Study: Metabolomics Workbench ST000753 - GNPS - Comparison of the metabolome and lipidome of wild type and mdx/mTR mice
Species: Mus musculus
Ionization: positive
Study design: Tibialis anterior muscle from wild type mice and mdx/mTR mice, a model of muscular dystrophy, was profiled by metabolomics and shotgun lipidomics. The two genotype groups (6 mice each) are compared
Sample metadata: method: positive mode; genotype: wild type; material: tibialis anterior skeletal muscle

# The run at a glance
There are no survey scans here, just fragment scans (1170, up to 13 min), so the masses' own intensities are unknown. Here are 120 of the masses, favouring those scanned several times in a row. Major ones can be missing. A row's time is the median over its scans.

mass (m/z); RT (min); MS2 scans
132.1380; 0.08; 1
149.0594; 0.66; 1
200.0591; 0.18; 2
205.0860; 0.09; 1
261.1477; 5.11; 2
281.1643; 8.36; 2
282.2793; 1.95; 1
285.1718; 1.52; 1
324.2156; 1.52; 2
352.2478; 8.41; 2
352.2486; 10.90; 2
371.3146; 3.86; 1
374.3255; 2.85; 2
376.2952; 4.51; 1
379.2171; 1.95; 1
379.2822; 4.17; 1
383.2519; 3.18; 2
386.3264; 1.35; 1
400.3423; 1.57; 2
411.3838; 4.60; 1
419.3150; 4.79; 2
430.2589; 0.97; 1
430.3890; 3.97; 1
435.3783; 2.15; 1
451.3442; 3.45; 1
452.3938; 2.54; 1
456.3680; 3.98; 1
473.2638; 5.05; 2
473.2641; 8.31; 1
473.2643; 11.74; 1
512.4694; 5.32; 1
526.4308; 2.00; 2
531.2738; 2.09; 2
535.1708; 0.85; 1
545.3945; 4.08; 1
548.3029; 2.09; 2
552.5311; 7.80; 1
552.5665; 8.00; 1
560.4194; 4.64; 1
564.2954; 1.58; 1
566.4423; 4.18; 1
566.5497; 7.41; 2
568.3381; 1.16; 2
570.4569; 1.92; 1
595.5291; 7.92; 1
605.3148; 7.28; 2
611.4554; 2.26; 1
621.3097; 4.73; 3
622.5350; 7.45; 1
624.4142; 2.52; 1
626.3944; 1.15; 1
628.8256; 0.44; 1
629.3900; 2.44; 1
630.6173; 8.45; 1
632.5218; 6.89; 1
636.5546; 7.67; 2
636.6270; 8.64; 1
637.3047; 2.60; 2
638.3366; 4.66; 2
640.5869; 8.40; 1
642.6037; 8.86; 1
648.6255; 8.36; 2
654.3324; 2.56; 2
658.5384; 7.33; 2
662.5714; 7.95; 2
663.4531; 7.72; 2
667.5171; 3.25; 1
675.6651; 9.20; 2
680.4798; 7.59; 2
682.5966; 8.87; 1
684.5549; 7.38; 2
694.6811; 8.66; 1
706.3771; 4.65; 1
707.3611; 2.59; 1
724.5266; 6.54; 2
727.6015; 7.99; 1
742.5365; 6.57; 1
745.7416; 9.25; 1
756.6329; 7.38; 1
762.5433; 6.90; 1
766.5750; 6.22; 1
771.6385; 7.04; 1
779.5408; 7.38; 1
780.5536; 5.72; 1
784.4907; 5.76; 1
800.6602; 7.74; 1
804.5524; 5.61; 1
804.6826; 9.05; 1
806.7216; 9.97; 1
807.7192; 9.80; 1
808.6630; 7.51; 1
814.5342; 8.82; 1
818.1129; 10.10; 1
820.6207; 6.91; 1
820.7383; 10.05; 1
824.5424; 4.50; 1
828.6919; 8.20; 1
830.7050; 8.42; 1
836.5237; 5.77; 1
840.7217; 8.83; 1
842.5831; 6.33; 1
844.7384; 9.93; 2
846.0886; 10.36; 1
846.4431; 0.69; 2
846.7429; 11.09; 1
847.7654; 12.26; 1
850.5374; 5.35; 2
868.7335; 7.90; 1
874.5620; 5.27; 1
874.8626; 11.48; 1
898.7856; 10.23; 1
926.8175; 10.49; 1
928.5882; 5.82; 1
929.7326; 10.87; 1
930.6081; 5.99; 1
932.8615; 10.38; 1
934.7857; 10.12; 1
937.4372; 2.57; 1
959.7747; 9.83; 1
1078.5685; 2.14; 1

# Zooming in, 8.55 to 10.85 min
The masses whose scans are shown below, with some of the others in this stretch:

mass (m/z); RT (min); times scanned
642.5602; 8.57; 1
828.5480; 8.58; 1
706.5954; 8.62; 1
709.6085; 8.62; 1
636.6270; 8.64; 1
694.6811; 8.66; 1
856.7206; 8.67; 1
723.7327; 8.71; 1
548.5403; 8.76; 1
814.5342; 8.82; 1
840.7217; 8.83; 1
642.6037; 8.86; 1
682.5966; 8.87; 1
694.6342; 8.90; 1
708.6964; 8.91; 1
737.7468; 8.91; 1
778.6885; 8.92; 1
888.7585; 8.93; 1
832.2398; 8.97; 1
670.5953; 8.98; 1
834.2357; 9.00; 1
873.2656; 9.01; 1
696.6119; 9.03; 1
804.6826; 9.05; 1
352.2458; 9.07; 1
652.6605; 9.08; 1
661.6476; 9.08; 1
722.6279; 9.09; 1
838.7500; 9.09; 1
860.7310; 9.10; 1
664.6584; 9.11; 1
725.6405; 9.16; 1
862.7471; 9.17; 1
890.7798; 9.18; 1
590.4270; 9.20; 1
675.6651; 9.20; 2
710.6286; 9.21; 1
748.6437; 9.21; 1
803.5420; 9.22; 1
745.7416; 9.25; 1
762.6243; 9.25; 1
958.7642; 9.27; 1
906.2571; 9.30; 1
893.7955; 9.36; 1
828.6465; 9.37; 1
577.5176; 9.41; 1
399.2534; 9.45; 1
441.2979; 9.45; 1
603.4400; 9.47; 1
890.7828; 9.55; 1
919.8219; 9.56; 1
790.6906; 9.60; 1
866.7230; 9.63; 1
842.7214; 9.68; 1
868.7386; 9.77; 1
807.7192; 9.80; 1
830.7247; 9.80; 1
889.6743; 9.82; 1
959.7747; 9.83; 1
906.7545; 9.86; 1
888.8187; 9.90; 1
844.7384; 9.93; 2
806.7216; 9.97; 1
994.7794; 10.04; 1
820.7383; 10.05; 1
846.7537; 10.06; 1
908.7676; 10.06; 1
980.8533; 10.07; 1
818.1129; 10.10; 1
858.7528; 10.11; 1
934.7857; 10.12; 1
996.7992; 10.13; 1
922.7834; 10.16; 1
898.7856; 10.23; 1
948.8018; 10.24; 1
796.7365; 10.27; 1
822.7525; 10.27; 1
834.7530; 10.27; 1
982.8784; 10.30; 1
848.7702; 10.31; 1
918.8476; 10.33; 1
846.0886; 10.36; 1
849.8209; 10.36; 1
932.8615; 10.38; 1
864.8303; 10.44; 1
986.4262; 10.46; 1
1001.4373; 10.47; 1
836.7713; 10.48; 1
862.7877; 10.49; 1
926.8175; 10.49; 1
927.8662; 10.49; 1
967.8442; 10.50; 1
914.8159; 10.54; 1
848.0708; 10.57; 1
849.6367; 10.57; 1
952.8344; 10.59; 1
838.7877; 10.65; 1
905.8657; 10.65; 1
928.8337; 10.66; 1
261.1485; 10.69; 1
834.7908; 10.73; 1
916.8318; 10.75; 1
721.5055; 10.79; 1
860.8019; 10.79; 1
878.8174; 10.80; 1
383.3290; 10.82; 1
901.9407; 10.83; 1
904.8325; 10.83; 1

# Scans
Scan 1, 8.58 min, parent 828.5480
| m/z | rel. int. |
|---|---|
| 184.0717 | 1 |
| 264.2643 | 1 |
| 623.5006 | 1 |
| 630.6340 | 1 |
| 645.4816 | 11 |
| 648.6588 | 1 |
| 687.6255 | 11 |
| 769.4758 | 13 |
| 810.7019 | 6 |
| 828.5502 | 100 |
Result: Likely formula C46H80NO8P ([M+Na]+, ion C46H80NNaO8P+). Class: Glycerophospholipids. This scan alone may not settle the call.
Peaks:
828.5502: C46H80NNaO8P+ (precursor)
769.4758: C43H71NaO8P+ (C3H9N lost)
264.2643: C16H35NNa+

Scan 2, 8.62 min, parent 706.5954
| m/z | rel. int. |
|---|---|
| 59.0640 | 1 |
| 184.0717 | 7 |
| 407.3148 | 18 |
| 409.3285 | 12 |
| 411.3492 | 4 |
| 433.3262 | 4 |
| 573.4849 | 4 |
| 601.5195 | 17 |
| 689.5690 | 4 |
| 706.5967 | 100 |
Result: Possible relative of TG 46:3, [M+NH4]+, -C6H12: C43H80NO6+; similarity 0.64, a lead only. Candidate ion formulas, none certain: C41H81NNaO6+ 0.13. Losses from the precursor: NH3 to 689.5690.

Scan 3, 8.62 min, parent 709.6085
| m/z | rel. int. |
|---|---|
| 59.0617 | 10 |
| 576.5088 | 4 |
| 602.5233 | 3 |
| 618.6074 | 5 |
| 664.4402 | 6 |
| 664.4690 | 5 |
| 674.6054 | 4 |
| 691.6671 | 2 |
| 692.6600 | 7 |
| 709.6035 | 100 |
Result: The ion is C42H81N2O6+. Another ion of the same compound would help confirm this.

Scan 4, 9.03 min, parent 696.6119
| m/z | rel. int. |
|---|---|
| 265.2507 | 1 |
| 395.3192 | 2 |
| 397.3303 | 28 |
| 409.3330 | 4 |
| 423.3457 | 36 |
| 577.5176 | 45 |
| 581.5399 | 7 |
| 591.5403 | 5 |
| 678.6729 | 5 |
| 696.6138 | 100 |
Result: Likely formula C42H78O6 ([M+NH4]+, ion C42H82NO6+). Class: Glycerolipids.
Peaks:
696.6138: C42H82NO6+ (precursor)
577.5176: C37H69O4+ (C5H13NO2 lost)
423.3457: C26H47O4+
409.3330: C25H45O4+
397.3303: C24H45O4+

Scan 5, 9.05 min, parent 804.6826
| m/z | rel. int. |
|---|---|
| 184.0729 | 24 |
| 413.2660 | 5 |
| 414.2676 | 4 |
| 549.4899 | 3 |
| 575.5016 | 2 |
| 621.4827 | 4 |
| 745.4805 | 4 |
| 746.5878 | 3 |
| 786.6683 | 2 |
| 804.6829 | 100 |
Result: Level 3: PC O-38:0 | C46H94NO7P | [M+H]+.
Peaks:
804.6829: C46H95NO7P+ (precursor)
786.6683: C46H93NO6P+ (H2O lost)
621.4827: C34H70O7P+ (C12H25N lost)
184.0729: C5H15NO4P+

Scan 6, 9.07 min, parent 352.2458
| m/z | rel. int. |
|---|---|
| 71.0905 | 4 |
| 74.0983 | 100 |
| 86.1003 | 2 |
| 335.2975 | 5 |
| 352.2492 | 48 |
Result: Ion formula probably C20H34NO4+. This scan alone may not settle the call.

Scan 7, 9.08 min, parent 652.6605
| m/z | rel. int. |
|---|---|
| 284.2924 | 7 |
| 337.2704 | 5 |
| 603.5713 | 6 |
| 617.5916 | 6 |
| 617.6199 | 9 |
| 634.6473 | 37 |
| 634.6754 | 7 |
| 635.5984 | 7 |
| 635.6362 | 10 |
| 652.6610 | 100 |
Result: Probably Cer 42:0;O2, C42H85NO3, as [M+H]+.
Peaks:
652.6610: C42H86NO3+ (precursor)
635.6362: C42H83O3+ (NH3 lost)
634.6473: C42H84NO2+ (H2O lost)
617.6199: C42H81O2+ (H2O + NH3 lost)

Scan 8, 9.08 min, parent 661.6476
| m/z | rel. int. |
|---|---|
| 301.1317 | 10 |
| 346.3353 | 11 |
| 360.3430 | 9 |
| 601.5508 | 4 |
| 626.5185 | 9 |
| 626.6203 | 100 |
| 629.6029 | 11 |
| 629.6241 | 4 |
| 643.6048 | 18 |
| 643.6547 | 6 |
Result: Likely inorganic or metal-containing ion.

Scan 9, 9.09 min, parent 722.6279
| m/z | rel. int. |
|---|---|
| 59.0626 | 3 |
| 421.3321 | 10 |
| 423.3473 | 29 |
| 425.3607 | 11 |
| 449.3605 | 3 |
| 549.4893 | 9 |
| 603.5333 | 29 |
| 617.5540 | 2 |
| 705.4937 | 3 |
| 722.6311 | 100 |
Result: Lipid: TG 41:2 (C44H80O6, [M+NH4]+).
Peaks:
722.6311: C44H84NO6+ (precursor)
603.5333: C39H71O4+ (C5H13NO2 lost)
549.4893: C35H65O4+ (C9H19NO2 lost)
449.3605: C28H49O4+
425.3607: C26H49O4+
423.3473: C26H47O4+
421.3321: C26H45O4+

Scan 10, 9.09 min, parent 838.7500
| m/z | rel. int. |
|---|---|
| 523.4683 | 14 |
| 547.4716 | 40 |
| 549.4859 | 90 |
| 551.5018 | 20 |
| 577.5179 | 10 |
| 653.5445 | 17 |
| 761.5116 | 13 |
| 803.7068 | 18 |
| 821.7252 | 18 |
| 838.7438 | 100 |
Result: Likely formula C51H96O7 ([M+NH4]+, ion C51H100NO7+). Class: Glycerolipids.
Peaks:
838.7438: C51H100NO7+ (precursor)
821.7252: C51H97O7+ (NH3 lost)
803.7068: C51H95O6+ (H2O + NH3 lost)
577.5179: C37H69O4+
551.5018: C35H67O4+
549.4859: C35H65O4+
523.4683: C33H63O4+

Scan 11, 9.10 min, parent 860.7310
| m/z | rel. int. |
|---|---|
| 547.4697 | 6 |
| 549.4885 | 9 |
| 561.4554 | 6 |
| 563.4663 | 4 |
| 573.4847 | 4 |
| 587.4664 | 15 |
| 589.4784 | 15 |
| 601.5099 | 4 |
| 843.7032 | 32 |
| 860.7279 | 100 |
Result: Ion formula probably C53H98NO7+.
Peaks:
860.7279: C53H98NO7+ (precursor)
843.7032: C53H95O7+ (NH3 lost)
589.4784: C37H65O5+
587.4664: C37H63O5+
573.4847: C37H65O4+
563.4663: C35H63O5+
549.4885: C35H65O4+
547.4697: C35H63O4+

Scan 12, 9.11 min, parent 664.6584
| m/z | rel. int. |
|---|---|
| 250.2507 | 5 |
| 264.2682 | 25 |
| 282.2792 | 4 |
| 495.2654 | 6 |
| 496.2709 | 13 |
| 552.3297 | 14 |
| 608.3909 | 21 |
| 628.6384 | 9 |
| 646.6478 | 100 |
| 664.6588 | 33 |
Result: Likely formula C43H85NO3 ([M+H]+, ion C43H86NO3+). Class: Sphingolipids.
Peaks:
664.6588: C43H86NO3+ (precursor)
646.6478: C43H84NO2+ (H2O lost)
628.6384: C43H82NO+ (2 H2O lost)
264.2682: C18H34N+

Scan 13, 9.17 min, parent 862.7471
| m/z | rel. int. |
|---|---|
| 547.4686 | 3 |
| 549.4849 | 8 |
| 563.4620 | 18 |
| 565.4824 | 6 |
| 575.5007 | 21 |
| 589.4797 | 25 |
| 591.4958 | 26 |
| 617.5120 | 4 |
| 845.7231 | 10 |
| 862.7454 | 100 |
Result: Likely formula C53H96O7 ([M+NH4]+, ion C53H100NO7+). Class: Glycerolipids.
Peaks:
862.7454: C53H100NO7+ (precursor)
845.7231: C53H97O7+ (NH3 lost)
617.5120: C39H69O5+
591.4958: C37H67O5+
589.4797: C37H65O5+
575.5007: C37H67O4+
565.4824: C35H65O5+
549.4849: C35H65O4+
547.4686: C35H63O4+

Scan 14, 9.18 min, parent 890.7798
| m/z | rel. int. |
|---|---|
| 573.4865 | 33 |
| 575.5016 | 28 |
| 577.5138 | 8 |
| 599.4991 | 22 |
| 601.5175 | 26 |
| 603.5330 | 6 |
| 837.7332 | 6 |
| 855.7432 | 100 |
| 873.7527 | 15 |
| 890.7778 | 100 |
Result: Ion formula probably C55H104NO7+.
Peaks:
890.7778: C55H104NO7+ (precursor)
873.7527: C55H101O7+ (NH3 lost)
855.7432: C55H99O6+ (H2O + NH3 lost)
837.7332: C55H97O5+ (2 H2O + NH3 lost)
603.5330: C39H71O4+
601.5175: C39H69O4+
575.5016: C37H67O4+
573.4865: C37H65O4+

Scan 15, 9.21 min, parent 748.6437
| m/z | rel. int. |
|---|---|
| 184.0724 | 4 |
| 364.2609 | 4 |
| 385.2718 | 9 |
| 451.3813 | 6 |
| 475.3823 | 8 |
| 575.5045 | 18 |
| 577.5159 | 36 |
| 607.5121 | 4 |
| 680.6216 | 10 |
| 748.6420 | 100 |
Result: Ion formula probably C46H86NO6+.
Peaks:
748.6420: C46H86NO6+ (precursor)
680.6216: C42H82NO5+ (C4H4O lost)
577.5159: C37H69O4+ (C9H17NO2 lost)
575.5045: C37H67O4+ (C9H19NO2 lost)
385.2718: C25H37O3+

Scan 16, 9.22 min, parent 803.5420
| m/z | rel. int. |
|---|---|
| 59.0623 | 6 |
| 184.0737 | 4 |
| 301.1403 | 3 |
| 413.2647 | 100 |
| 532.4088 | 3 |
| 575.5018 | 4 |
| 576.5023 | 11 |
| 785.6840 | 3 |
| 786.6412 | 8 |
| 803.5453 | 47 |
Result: Ion formula probably C48H76NaO8+. Class: Steroids and steroid derivatives.
Peaks:
803.5453: C48H76NaO8+ (precursor)
413.2647: C24H38NaO4+

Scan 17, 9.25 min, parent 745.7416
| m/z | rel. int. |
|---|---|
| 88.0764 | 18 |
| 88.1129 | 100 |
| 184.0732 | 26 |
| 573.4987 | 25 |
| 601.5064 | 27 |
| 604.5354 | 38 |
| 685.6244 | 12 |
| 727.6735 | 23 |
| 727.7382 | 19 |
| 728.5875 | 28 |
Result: By mass alone: 88.1129 C5H14N+, 88.0764 C4H10NO+.

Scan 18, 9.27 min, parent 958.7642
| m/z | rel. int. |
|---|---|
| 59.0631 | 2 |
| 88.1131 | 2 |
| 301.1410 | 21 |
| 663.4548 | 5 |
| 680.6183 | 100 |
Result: Ion formula probably C56H105NNaO9+. Another ion of the same compound would help confirm this.
Peaks:
301.1410: C16H22NaO4+

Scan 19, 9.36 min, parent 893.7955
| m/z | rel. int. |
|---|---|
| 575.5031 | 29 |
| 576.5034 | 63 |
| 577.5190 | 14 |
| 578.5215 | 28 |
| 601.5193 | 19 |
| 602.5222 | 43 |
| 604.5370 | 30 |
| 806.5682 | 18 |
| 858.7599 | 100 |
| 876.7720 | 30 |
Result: Losses from the precursor: NH3 to 876.7720, H2O + NH3 to 858.7599.

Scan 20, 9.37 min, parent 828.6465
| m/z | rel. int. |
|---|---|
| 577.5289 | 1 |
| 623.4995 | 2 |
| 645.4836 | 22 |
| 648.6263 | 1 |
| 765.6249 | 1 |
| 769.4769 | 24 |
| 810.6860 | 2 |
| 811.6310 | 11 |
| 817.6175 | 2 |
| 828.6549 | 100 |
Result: Ion formula probably C47H91NO8P+. This spectrum alone may not be enough to confirm it.

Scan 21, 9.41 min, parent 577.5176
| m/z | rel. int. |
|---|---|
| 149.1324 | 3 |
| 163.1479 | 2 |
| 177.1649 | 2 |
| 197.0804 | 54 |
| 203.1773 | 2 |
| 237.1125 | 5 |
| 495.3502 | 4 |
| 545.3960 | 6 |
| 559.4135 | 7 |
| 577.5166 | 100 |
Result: Candidate ion formulas, none certain: C37H69O4+ 0.56. If C37H69O4+: assigned ions: 197.0804 C10H13O4+, 163.1479 C12H19+, 149.1324 C11H17+.

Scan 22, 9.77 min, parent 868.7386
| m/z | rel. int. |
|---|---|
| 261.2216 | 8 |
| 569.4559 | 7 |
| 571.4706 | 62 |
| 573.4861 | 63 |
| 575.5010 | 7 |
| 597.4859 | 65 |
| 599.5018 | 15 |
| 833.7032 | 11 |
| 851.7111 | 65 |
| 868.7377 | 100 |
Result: [M+NH4]+ of TG 52:6, C55H94O6 (rule-based lipid annotation). Only the total of carbons and double bonds is known.
Peaks:
868.7377: C55H98NO6+ (precursor)
851.7111: C55H95O6+ (NH3 lost)
833.7032: C55H93O5+ (H2O + NH3 lost)
599.5018: C39H67O4+
597.4859: C39H65O4+
575.5010: C37H67O4+
573.4861: C37H65O4+
571.4706: C37H63O4+
569.4559: C37H61O4+
261.2216: C18H29O+

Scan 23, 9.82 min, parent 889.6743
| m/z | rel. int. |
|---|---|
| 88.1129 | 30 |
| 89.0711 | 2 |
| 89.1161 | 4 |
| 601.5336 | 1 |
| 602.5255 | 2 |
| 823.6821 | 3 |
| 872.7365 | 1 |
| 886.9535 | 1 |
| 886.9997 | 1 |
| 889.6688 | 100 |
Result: Appears at about the same time as scan 22, and together they fit one molecule, C55H94O6, as [M+NH4]+ there and [M+K]+ here. Without that clue: By mass alone: 89.0711 C3H9N2O+, 88.1129 C5H14N+.

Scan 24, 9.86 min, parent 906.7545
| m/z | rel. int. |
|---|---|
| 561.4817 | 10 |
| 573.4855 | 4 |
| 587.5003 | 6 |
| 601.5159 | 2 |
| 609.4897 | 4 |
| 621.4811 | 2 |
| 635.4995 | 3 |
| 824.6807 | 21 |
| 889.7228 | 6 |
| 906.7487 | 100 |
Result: The ion is C58H100NO6+.

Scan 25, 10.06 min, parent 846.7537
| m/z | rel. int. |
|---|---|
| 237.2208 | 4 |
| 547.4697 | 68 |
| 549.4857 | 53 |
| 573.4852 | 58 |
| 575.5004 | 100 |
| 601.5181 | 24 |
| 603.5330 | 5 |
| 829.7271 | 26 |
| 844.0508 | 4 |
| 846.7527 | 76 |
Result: [M+NH4]+ of TG 50:3, C53H96O6 (rule-based lipid annotation).
Peaks:
846.7527: C53H100NO6+ (precursor)
829.7271: C53H97O6+ (NH3 lost)
603.5330: C39H71O4+
601.5181: C39H69O4+
575.5004: C37H67O4+
573.4852: C37H65O4+
549.4857: C35H65O4+
547.4697: C35H63O4+
237.2208: C16H29O+

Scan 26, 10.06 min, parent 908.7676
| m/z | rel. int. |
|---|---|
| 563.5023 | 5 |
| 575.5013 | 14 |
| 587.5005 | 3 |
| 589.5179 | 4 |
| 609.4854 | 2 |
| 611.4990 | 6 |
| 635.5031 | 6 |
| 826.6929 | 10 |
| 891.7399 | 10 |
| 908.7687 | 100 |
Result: The ion is C58H102NO6+. Class: Glycerolipids.
Peaks:
908.7687: C58H102NO6+ (precursor)
891.7399: C58H99O6+ (NH3 lost)
826.6929: C52H92NO6+ (C6H10 lost)
635.5031: C42H67O4+
611.4990: C40H67O4+
609.4854: C40H65O4+
589.5179: C38H69O4+
587.5005: C38H67O4+
575.5013: C37H67O4+
563.5023: C36H67O4+

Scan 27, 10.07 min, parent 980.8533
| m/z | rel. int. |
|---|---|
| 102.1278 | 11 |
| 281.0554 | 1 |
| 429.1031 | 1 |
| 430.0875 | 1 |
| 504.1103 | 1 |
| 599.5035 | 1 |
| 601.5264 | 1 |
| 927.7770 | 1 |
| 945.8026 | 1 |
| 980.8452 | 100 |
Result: By mass alone: 102.1278 C6H16N+.

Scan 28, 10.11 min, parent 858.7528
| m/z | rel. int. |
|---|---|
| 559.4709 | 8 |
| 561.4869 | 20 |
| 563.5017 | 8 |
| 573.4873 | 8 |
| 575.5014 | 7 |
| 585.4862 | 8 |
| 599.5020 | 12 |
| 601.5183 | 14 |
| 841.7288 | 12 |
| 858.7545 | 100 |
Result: Level 3: TG 51:4 | C54H96O6 | [M+NH4]+. Only the total of carbons and double bonds is known.
Peaks:
858.7545: C54H100NO6+ (precursor)
841.7288: C54H97O6+ (NH3 lost)
601.5183: C39H69O4+
599.5020: C39H67O4+
585.4862: C38H65O4+
575.5014: C37H67O4+
573.4873: C37H65O4+
563.5017: C36H67O4+
561.4869: C36H65O4+
559.4709: C36H63O4+

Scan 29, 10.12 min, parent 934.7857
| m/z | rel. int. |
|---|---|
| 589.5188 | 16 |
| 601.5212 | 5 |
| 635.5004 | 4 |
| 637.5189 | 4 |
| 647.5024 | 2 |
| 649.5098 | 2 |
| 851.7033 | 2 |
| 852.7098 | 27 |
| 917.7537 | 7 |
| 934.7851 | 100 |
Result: The ion is C60H104NO6+. Class: Glycerolipids.
Peaks:
934.7851: C60H104NO6+ (precursor)
917.7537: C60H101O6+ (NH3 lost)
852.7098: C54H94NO6+ (C6H10 lost)
647.5024: C43H67O4+
637.5189: C42H69O4+
635.5004: C42H67O4+
589.5188: C38H69O4+

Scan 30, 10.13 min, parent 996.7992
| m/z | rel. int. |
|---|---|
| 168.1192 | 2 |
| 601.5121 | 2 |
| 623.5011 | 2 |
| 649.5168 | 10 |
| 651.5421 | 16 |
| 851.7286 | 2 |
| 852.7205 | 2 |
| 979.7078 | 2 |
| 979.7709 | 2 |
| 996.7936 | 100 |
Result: The ion is C65H106NO6+. Class: Glycerolipids.
Peaks:
996.7936: C65H106NO6+ (precursor)
979.7709: C65H103O6+ (NH3 lost)
852.7205: C58H94NO3+ (C7H12O3 lost)
851.7286: C59H95O3+ (C6H11NO3 lost)
651.5421: C39H73NO6+•
649.5168: C43H69O4+
623.5011: C41H67O4+

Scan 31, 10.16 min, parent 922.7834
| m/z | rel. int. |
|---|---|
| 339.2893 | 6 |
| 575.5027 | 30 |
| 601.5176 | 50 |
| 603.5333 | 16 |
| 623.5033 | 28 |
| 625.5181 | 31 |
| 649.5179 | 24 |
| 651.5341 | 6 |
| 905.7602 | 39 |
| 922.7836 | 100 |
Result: triacylglycerol; TG 56:7; C59H100O6; [M+NH4]+.
Peaks:
922.7836: C59H104NO6+ (precursor)
905.7602: C59H101O6+ (NH3 lost)
651.5341: C43H71O4+
649.5179: C43H69O4+
625.5181: C41H69O4+
623.5033: C41H67O4+
603.5333: C39H71O4+
601.5176: C39H69O4+
575.5027: C37H67O4+
339.2893: C21H39O3+

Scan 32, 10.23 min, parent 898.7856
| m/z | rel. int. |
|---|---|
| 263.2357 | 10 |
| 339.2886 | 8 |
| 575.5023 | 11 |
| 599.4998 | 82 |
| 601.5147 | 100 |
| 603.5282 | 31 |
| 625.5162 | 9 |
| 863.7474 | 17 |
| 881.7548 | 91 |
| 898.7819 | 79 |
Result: [M+NH4]+ of TG 54:5, C57H100O6 (rule-based lipid annotation).
Peaks:
898.7819: C57H104NO6+ (precursor)
881.7548: C57H101O6+ (NH3 lost)
863.7474: C57H99O5+ (H2O + NH3 lost)
625.5162: C41H69O4+
601.5147: C39H69O4+
599.4998: C39H67O4+
575.5023: C37H67O4+
339.2886: C21H39O3+
263.2357: C18H31O+

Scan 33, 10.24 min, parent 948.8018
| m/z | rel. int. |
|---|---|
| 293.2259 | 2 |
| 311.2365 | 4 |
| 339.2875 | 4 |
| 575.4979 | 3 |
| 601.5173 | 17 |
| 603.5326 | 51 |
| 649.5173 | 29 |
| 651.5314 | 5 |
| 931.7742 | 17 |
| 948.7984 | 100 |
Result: Lipid: TG 58:8 (C61H102O6, [M+NH4]+).
Peaks:
948.7984: C61H106NO6+ (precursor)
931.7742: C61H103O6+ (NH3 lost)
651.5314: C43H71O4+
649.5173: C43H69O4+
603.5326: C39H71O4+
601.5173: C39H69O4+
339.2875: C21H39O3+
311.2365: C22H31O+

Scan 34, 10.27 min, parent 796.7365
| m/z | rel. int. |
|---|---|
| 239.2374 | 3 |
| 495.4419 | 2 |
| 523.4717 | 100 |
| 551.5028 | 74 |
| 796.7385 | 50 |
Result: [M+NH4]+ of TG 46:0, C49H94O6 (rule-based lipid annotation).
Peaks:
796.7385: C49H98NO6+ (precursor)
551.5028: C35H67O4+
523.4717: C33H63O4+

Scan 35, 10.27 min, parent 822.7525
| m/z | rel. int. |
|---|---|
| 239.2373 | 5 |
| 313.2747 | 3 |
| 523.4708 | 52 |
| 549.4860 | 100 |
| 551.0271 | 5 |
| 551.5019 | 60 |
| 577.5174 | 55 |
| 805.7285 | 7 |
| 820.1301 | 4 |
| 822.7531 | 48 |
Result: [M+NH4]+ of TG 48:1, C51H96O6 (rule-based lipid annotation).
Peaks:
822.7531: C51H100NO6+ (precursor)
805.7285: C51H97O6+ (NH3 lost)
577.5174: C37H69O4+
551.5019: C35H67O4+
549.4860: C35H65O4+
523.4708: C33H63O4+
239.2373: C16H31O+

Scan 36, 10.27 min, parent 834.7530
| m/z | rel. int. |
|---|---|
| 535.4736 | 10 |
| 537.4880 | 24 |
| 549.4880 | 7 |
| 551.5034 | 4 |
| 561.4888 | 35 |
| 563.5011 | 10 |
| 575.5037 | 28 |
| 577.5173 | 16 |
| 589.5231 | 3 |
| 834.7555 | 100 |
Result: triacylglycerol; TG 49:2; C52H96O6; [M+NH4]+. Only the total of carbons and double bonds is known.
Peaks:
834.7555: C52H100NO6+ (precursor)
577.5173: C37H69O4+
575.5037: C37H67O4+
563.5011: C36H67O4+
561.4888: C36H65O4+
551.5034: C35H67O4+
549.4880: C35H65O4+
537.4880: C34H65O4+
535.4736: C34H63O4+

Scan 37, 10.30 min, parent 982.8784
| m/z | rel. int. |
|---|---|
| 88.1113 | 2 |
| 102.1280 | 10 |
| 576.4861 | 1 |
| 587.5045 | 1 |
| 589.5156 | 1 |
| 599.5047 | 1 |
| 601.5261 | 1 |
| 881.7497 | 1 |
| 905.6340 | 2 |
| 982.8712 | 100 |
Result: By mass alone: 102.1280 C6H16N+, 88.1113 C5H14N+.

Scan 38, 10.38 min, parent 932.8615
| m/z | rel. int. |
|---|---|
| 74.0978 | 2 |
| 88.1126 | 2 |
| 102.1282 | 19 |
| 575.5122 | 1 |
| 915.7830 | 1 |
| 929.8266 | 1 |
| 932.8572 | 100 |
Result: Ion formula probably C59H114NO6+.

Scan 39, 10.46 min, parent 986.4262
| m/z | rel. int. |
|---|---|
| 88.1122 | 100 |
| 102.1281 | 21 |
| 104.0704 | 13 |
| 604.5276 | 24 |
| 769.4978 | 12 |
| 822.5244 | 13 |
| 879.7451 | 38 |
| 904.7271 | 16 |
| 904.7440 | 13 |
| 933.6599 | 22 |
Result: By mass alone: 104.0704 C4H10NO2+, 102.1281 C6H16N+, 88.1122 C5H14N+.

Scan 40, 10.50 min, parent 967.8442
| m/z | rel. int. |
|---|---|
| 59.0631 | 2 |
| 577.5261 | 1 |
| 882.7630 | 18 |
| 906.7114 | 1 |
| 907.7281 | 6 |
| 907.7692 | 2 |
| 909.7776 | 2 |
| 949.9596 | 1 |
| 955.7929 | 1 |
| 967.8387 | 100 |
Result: Ion formula probably C61H111N2O6+. Another ion of the same compound would help confirm this.
Peaks:
967.8387: C61H111N2O6+ (precursor)
909.7776: C58H103NO6+•
907.7692: C59H103O6+ (C2H8N2 lost)
882.7630: C57H102O6+•
577.5261: C36H69N2O3+

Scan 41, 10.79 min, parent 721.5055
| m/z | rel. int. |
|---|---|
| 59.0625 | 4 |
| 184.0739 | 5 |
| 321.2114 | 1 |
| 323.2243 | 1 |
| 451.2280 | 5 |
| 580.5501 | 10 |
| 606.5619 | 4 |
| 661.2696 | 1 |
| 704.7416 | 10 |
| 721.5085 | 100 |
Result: Ion formula probably C44H70N2O4P+. Another ion of the same compound would help confirm this.

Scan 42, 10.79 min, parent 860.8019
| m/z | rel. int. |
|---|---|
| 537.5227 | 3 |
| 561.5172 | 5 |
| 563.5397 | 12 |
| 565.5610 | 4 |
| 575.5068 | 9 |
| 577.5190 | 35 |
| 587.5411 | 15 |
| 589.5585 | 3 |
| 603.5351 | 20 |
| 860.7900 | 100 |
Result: Ion formula probably C55H106NO5+. Another ion of the same compound would help confirm this.
Peaks:
603.5351: C39H71O4+
587.5411: C39H71O3+
577.5190: C37H69O4+
563.5397: C37H71O3+
537.5227: C35H69O3+

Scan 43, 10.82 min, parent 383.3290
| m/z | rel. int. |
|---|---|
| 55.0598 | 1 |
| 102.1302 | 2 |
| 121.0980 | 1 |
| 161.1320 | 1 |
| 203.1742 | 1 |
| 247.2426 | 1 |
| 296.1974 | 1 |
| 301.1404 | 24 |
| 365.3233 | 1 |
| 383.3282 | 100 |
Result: Ion formula probably C27H43O+. This spectrum alone may not be enough to confirm it.

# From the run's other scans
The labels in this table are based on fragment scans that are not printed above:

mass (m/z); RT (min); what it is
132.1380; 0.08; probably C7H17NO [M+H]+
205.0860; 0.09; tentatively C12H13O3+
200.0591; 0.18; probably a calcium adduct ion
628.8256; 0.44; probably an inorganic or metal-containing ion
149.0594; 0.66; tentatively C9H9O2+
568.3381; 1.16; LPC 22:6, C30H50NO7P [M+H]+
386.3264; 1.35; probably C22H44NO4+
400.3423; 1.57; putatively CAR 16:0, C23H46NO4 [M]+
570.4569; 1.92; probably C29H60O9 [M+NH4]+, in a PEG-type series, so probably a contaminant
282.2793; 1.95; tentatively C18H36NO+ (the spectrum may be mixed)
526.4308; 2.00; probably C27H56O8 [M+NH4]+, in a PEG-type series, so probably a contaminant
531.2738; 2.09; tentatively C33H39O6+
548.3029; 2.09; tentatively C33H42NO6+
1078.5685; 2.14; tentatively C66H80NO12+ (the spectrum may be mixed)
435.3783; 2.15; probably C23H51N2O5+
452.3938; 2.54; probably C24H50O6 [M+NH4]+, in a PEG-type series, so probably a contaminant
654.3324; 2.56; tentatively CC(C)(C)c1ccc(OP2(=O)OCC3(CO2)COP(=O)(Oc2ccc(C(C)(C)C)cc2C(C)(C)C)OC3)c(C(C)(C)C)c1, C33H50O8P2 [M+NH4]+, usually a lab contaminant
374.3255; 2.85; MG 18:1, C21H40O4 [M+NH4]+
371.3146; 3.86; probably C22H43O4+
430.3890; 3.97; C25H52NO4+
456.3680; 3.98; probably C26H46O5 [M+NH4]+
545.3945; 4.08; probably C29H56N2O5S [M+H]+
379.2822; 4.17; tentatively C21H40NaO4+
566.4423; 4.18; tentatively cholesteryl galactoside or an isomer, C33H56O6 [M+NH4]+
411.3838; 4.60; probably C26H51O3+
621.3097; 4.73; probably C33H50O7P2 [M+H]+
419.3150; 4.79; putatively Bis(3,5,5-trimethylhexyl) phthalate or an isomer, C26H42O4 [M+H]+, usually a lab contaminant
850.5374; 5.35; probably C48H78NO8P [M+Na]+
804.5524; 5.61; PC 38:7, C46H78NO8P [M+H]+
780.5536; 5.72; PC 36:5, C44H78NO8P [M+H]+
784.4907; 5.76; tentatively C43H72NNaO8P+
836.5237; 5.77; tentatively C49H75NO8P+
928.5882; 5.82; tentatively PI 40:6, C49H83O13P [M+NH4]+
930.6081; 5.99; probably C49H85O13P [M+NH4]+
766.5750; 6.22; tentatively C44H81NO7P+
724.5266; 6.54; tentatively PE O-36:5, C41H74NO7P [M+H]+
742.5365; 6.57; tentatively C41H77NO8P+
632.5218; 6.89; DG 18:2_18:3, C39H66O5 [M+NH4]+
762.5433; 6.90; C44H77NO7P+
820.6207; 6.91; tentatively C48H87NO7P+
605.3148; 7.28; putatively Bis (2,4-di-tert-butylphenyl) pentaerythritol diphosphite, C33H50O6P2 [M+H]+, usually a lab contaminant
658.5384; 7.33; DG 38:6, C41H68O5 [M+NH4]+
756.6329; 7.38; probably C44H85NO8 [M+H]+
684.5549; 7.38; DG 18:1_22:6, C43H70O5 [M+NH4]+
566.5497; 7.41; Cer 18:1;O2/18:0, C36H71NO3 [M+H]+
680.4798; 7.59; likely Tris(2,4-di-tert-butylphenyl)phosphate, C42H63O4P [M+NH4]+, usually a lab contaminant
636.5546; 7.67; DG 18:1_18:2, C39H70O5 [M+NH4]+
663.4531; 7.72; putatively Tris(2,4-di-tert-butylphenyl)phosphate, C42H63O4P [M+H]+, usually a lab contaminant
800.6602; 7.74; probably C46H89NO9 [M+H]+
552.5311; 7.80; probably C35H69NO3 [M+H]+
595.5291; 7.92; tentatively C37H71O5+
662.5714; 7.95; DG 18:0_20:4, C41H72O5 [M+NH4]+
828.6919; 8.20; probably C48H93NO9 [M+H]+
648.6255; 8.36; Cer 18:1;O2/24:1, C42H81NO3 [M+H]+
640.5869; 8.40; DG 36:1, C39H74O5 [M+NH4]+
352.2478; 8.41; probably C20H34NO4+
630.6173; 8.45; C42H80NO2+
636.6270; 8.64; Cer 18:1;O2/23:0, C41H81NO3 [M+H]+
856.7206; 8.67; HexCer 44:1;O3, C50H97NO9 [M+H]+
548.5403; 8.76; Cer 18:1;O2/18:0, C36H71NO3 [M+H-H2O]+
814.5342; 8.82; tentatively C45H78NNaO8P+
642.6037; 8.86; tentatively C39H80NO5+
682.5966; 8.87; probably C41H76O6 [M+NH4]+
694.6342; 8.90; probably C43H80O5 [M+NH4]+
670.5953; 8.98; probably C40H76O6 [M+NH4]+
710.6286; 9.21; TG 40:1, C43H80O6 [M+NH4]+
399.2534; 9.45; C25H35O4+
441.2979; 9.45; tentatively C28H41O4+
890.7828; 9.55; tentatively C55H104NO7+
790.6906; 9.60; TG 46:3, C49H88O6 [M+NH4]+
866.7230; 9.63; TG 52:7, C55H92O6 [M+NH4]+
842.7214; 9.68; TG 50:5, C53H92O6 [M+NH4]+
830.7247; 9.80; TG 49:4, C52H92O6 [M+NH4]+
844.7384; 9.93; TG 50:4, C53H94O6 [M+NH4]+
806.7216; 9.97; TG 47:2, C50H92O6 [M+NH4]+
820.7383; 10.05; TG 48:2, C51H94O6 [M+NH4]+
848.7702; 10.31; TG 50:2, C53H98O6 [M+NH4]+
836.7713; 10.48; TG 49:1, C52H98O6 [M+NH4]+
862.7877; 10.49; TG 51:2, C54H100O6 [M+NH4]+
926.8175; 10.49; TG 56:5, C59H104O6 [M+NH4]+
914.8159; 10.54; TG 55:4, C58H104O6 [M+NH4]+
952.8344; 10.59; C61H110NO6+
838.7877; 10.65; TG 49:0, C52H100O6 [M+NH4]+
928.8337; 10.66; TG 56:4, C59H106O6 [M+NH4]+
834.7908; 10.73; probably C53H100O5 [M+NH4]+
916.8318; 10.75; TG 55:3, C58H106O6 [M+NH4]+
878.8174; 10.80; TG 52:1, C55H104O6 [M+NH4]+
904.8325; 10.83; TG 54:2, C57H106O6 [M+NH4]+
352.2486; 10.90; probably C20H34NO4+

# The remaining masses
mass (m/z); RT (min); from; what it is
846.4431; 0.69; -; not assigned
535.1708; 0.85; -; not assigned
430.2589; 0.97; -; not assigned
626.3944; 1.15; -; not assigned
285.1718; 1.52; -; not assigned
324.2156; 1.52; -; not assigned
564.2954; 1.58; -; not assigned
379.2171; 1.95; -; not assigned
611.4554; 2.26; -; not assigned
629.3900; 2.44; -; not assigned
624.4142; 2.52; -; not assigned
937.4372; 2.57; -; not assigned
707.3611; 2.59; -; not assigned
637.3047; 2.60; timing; probably [M+H]+ of the molecule that gives 654.3324 (C33H50O8P2), usually a lab contaminant
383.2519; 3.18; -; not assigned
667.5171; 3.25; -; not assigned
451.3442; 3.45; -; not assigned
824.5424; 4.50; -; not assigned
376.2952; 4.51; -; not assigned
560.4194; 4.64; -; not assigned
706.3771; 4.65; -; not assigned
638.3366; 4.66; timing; probably [M+NH4]+ of the molecule that gives 621.3097 (C33H50O7P2)
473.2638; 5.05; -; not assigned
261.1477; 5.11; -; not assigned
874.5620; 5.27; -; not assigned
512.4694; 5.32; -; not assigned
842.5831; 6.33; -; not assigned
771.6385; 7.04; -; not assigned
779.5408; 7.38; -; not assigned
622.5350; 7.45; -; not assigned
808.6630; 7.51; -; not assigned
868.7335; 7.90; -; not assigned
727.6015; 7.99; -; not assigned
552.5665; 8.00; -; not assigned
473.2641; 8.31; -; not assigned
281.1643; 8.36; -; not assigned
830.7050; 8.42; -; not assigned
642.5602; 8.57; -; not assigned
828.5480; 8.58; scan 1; probably C46H80NO8P [M+Na]+
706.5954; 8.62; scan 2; not assigned
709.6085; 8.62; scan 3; probably C42H81N2O6+
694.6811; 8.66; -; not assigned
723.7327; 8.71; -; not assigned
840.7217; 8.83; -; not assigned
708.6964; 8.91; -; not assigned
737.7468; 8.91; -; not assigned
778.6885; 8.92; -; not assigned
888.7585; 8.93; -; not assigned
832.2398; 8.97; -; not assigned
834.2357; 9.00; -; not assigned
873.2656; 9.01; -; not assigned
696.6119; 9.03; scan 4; probably C42H78O6 [M+NH4]+
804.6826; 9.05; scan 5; PC O-38:0, C46H94NO7P [M+H]+
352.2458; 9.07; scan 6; tentatively C20H34NO4+
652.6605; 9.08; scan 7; likely Cer 42:0;O2, C42H85NO3 [M+H]+
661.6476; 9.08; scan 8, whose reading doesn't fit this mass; not assigned
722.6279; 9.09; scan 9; TG 41:2, C44H80O6 [M+NH4]+
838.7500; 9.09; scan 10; probably C51H96O7 [M+NH4]+
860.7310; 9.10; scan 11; tentatively C53H98NO7+
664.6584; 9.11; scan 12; probably C43H85NO3 [M+H]+
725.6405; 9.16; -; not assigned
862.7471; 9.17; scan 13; probably C53H96O7 [M+NH4]+
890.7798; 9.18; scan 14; tentatively C55H104NO7+
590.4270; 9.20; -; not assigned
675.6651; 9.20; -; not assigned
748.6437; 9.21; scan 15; tentatively C46H86NO6+
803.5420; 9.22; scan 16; tentatively C48H76NaO8+
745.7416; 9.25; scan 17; not assigned
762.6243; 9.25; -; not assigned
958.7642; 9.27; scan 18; tentatively C56H105NNaO9+
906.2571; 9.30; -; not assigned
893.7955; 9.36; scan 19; not assigned
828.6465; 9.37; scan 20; tentatively C47H91NO8P+
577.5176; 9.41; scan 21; not assigned
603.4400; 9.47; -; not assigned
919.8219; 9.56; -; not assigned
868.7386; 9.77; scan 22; TG 52:6, C55H94O6 [M+NH4]+
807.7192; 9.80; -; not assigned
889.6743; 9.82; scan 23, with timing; probably [M+K]+ of the molecule that gives 868.7386 (TG 52:6)
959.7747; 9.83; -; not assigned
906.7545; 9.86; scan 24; probably C58H100NO6+
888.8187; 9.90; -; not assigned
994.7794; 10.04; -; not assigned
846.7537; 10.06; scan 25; TG 50:3, C53H96O6 [M+NH4]+
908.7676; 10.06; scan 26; C58H102NO6+
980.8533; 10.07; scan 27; not assigned
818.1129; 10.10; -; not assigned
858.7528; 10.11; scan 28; TG 51:4, C54H96O6 [M+NH4]+
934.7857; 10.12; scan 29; C60H104NO6+
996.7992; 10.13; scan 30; C65H106NO6+
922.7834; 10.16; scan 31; TG 56:7, C59H100O6 [M+NH4]+
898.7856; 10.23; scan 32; TG 54:5, C57H100O6 [M+NH4]+
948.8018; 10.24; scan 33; TG 58:8, C61H102O6 [M+NH4]+
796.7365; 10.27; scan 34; TG 46:0, C49H94O6 [M+NH4]+
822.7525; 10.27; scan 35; TG 48:1, C51H96O6 [M+NH4]+
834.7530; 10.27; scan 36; TG 49:2, C52H96O6 [M+NH4]+
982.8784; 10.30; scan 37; not assigned
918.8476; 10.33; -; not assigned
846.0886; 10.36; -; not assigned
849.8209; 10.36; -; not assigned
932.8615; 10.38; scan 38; tentatively C59H114NO6+
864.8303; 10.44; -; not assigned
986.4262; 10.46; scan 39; not assigned
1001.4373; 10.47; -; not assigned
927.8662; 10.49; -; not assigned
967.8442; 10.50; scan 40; tentatively C61H111N2O6+
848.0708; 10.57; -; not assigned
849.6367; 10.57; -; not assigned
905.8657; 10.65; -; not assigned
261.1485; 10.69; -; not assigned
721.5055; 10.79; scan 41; tentatively C44H70N2O4P+
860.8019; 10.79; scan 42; tentatively C55H106NO5+
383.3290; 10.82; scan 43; tentatively C27H43O+
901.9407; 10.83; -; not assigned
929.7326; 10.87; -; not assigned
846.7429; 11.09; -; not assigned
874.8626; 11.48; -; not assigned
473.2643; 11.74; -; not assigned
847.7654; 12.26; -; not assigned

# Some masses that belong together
- At 2.56 min, 2 masses probably come from one molecule, tentatively CC(C)(C)c1ccc(OP2(=O)OCC3(CO2)COP(=O)(Oc2ccc(C(C)(C)C)cc2C(C)(C)C)OC3)c(C(C)(C)C)c1 (C33H50O8P2), usually a lab contaminant: 654.3324 [M+NH4]+ and 637.3047 [M+H]+.
- At 4.73 min, 2 masses probably come from one molecule, C33H50O7P2: 621.3097 [M+H]+ and 638.3366 [M+NH4]+.
- At 9.77 min, 2 masses probably come from one molecule, TG 52:6 (C55H94O6): 868.7386 [M+NH4]+ and 889.6743 [M+K]+.